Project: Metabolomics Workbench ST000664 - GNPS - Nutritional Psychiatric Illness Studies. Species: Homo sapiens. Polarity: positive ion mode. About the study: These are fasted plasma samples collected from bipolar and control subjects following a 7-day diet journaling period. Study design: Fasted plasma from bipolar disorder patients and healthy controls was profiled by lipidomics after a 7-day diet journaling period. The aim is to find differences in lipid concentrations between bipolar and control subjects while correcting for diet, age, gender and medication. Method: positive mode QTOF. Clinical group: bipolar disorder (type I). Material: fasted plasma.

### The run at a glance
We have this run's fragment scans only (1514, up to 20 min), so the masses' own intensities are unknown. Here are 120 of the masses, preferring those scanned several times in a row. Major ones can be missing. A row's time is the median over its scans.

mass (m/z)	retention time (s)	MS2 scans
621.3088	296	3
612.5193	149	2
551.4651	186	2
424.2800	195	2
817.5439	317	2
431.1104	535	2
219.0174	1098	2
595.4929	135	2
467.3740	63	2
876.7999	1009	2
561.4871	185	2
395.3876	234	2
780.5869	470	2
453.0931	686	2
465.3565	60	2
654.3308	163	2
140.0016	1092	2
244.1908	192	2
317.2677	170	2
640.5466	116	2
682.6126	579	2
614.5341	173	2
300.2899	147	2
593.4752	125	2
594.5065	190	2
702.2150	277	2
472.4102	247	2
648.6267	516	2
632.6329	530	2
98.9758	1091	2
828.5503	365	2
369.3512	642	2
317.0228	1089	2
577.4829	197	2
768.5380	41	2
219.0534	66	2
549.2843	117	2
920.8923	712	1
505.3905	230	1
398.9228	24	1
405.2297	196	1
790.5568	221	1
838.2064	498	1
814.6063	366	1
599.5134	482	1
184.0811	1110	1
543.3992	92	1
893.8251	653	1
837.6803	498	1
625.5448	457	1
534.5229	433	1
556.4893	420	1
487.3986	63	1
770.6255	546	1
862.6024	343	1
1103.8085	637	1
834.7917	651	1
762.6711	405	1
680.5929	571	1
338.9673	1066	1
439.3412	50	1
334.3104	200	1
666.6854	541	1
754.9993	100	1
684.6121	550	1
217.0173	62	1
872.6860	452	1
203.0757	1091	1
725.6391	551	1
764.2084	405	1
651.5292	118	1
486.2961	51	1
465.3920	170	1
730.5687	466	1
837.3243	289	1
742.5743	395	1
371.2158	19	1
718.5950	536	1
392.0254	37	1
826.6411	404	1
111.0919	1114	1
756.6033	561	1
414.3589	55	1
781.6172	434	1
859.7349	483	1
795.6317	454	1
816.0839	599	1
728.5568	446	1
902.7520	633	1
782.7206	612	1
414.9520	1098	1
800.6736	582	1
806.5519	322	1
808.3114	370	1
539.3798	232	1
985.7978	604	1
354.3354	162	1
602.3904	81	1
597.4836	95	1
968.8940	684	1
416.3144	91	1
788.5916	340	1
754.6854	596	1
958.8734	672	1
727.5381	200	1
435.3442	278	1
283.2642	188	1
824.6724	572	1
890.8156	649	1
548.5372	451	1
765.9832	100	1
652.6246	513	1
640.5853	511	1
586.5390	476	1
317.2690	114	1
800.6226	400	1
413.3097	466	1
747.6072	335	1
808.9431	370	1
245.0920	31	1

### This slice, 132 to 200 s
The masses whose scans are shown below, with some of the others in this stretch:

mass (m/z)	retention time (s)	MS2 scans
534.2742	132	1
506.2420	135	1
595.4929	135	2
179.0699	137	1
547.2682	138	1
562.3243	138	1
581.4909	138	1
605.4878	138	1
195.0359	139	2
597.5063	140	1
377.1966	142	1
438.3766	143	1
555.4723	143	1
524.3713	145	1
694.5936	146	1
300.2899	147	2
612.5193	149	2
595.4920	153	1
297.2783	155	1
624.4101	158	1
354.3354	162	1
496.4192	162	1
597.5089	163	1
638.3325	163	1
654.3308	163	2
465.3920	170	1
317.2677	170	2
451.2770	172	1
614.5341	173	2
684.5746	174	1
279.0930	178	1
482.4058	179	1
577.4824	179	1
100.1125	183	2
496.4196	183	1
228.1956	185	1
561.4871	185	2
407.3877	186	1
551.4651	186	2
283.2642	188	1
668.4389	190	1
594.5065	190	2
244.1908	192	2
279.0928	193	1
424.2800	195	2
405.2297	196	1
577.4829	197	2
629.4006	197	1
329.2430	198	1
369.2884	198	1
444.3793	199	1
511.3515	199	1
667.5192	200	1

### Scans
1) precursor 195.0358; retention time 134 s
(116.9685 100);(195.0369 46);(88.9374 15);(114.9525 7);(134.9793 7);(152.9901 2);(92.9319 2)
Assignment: Likely inorganic or metal-containing ion.

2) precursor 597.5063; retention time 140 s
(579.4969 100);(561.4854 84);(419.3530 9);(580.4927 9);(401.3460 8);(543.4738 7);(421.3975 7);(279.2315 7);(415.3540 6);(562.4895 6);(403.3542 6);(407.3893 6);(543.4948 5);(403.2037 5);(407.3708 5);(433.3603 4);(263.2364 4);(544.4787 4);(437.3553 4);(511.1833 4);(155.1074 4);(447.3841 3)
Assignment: Precursor loses H2O to 579.4969. Best ion formula, uncertain: C36H69O6+.

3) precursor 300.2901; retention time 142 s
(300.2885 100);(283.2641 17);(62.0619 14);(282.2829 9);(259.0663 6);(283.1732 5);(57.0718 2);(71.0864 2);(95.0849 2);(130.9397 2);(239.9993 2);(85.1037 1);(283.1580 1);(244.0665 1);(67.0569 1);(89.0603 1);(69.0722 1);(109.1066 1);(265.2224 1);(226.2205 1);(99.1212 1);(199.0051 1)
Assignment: Precursor loses NH3 to 283.2641. Composition C18H38NO2+; not identified further.

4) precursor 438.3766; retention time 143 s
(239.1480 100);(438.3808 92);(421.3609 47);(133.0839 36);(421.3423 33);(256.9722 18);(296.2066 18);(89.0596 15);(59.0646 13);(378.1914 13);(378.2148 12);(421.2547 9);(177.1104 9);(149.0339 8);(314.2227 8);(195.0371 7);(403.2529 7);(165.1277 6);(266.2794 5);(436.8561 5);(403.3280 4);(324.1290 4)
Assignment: Composition C23H52NO6+; not identified further. A better scan would help confirm this.

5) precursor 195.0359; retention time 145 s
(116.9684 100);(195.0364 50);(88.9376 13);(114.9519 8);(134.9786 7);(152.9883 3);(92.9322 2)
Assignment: Likely inorganic or metal-containing ion.

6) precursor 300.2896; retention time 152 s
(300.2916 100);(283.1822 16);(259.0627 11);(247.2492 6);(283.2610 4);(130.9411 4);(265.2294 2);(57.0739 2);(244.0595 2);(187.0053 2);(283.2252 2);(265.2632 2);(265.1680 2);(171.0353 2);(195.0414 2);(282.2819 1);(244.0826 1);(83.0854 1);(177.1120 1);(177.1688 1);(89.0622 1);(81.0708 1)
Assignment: Best ion formula, uncertain: C18H38NO2+.

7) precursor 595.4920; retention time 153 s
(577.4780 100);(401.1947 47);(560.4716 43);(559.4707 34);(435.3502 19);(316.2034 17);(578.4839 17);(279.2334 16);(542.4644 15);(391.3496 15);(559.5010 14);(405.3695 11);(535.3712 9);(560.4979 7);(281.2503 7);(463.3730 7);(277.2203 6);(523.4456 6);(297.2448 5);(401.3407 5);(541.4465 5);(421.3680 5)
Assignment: Composition C36H67O6+; not identified further. A better scan would help confirm this.

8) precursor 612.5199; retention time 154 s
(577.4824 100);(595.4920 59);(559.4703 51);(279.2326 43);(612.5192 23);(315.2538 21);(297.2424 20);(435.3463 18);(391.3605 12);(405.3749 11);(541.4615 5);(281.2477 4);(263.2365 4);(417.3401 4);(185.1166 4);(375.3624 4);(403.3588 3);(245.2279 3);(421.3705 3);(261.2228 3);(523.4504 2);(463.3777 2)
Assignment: C36H70NO6+; most likely C36H66O6 as [M+NH4]+. No structure assigned.

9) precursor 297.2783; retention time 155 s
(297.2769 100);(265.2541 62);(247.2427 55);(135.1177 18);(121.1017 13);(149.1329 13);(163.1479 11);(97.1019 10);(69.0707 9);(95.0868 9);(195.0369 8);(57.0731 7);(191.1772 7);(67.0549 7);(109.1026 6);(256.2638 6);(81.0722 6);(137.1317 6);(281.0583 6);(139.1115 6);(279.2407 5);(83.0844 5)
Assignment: Precursor loses CH4O to 265.2541. By mass alone: 97.1019 C7H13+, 95.0868 C7H11+, 69.0707 C5H9+, 67.0549 C5H7+. Formula candidates: C19H37O2+, score 0.86. Top candidate: [M+H]+ of C19H36O2. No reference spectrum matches.

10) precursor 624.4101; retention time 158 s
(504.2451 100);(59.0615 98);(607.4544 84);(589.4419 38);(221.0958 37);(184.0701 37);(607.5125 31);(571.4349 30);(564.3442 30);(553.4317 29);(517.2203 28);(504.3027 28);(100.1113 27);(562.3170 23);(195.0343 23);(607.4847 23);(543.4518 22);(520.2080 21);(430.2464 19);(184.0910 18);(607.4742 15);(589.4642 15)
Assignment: By mass alone: 100.1113 C6H14N+, 59.0615 C2H7N2+. Formula: undetermined. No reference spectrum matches.

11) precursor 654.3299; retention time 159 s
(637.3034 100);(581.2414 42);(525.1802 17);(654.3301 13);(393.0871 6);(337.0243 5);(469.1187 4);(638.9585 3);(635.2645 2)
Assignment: Tentatively CC(C)(C)c1ccc(OP2(=O)OCC3(CO2)COP(=O)(Oc2ccc(C(C)(C)C)cc2C(C)(C)C)OC3)c(C(C)(C)C)c1 (C33H50O8P2, [M+NH4]+).
Ranked candidates for C33H50O8P2 [M+NH4]+:
CC(C)(C)c1ccc(OP2(=O)OCC3(CO2)COP(=O)(Oc2ccc(C(C)(C)C)cc2C(C)(C)C)OC3)c(C(C)(C)C)c1, p=0.63
not listed, p=0.37

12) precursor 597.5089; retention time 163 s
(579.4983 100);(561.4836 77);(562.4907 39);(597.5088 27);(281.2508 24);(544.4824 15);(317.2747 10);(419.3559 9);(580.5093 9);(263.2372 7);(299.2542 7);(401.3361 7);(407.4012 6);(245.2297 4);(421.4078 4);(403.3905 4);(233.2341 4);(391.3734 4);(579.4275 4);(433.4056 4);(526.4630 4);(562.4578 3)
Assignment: Best ion formula, uncertain: C36H69O6+. This ion alone may not settle the call.

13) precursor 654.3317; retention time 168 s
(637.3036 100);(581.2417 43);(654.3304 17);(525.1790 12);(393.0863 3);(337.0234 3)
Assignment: Tentatively CC(C)(C)c1ccc(OP2(=O)OCC3(CO2)COP(=O)(Oc2ccc(C(C)(C)C)cc2C(C)(C)C)OC3)c(C(C)(C)C)c1 (C33H50O8P2, [M+NH4]+).
Ranked candidates for C33H50O8P2 [M+NH4]+:
CC(C)(C)c1ccc(OP2(=O)OCC3(CO2)COP(=O)(Oc2ccc(C(C)(C)C)cc2C(C)(C)C)OC3)c(C(C)(C)C)c1, p=0.63
not listed, p=0.37

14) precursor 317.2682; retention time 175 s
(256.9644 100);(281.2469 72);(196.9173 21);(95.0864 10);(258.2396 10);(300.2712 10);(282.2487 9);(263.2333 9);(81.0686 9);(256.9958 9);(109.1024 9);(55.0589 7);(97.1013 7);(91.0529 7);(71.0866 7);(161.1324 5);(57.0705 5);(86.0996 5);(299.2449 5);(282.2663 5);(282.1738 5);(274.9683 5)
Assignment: Best ion formula, uncertain: C18H37O4+.

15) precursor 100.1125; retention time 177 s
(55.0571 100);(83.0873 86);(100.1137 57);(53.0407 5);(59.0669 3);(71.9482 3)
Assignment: Precursor loses NH3 to 83.0873. Composition C6H14N+; not identified further.

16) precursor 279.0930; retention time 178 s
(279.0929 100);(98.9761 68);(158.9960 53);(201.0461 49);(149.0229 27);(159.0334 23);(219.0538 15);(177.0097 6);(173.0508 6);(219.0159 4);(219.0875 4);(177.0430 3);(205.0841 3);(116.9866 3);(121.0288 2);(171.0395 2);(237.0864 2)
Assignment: Precursor loses C6H6 to 201.0461. Composition C18H16OP+; not identified further. Much of the strong signal is not assigned to this ion.

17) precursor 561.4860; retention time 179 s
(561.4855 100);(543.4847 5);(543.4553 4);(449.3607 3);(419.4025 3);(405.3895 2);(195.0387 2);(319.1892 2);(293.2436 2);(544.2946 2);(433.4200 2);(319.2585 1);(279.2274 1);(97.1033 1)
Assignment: Best ion formula, uncertain: C36H65O4+. The call may need more than this one scan.

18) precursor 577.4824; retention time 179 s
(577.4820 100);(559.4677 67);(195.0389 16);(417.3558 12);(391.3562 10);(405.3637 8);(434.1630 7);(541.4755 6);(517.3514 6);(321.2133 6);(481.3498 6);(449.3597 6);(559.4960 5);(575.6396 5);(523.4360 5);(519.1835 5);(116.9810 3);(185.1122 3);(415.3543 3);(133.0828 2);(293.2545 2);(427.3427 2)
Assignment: Best ion formula, uncertain: C36H65O5+.

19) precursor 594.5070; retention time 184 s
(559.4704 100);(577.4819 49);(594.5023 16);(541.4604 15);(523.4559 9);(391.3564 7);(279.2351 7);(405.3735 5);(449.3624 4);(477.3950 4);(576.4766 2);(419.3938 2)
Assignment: Precursor loses NH3 to 577.4819, H2O + NH3 to 559.4704. C36H68NO5+; most likely C36H64O5 as [M+NH4]+. No structure assigned.

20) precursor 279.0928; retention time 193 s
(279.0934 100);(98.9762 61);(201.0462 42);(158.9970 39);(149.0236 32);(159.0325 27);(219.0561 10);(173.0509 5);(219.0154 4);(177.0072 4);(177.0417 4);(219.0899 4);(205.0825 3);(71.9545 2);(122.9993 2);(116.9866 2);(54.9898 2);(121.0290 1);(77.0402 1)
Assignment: Precursor loses C6H6 to 201.0462. Composition C18H16OP+; not identified further. Much of the strong signal is not assigned to this ion.

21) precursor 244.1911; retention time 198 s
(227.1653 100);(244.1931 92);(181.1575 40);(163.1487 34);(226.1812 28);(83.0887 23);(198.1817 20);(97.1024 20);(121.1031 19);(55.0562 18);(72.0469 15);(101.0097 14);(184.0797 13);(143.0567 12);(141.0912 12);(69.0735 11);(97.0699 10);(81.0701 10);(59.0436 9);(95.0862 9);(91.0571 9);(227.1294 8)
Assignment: Precursor loses NH3 to 227.1653, H2O to 226.1812. By mass alone: 97.1024 C7H13+, 95.0862 C7H11+, 81.0701 C6H9+. Formula: undetermined. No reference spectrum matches.

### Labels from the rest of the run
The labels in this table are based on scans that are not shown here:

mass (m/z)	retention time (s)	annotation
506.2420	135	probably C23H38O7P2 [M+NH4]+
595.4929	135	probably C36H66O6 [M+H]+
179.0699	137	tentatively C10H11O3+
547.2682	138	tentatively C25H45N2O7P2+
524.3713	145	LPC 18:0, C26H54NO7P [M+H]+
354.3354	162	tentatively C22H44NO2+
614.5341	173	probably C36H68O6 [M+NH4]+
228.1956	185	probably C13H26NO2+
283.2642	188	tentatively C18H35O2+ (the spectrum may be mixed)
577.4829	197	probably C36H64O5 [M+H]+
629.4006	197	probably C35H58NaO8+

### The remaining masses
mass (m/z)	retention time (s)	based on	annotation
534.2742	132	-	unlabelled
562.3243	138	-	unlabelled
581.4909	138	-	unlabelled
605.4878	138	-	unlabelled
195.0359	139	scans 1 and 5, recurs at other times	probably an inorganic or metal-containing ion (perhaps background, or a peak's tail)
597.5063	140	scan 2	tentatively C36H69O6+
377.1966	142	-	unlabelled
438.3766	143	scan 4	probably C23H52NO6+
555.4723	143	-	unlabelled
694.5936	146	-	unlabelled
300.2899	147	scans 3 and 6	probably C18H38NO2+
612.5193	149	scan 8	probably C36H66O6 [M+NH4]+
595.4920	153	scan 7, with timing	probably [M+H]+ of the molecule that gives 612.5193 (C36H66O6)
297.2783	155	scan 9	unlabelled
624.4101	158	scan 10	unlabelled
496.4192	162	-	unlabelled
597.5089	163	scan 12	tentatively C36H69O6+
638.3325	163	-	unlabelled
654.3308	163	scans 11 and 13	tentatively CC(C)(C)c1ccc(OP2(=O)OCC3(CO2)COP(=O)(Oc2ccc(C(C)(C)C)cc2C(C)(C)C)OC3)c(C(C)(C)C)c1, C33H50O8P2 [M+NH4]+, usually a lab contaminant
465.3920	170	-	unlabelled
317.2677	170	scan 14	tentatively C18H37O4+
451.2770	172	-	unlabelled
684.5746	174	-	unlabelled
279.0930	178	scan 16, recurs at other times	probably C18H16OP+ (the spectrum may be mixed) (perhaps background, or a peak's tail)
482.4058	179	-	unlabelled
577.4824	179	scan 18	tentatively C36H65O5+
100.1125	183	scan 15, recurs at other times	probably C6H14N+ (perhaps background, or a peak's tail)
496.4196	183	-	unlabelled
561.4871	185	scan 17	tentatively C36H65O4+
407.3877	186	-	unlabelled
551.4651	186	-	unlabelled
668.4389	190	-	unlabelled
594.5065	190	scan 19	probably C36H64O5 [M+NH4]+
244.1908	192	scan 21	unlabelled
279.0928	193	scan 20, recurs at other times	probably C18H16OP+ (the spectrum may be mixed) (perhaps background, or a peak's tail)
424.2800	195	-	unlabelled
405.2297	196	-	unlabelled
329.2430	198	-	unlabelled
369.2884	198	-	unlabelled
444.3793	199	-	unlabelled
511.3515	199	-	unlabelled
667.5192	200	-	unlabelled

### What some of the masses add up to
- At 149 s, 2 masses probably come from one molecule, C36H66O6: 612.5193 [M+NH4]+ and 595.4920 [M+H]+.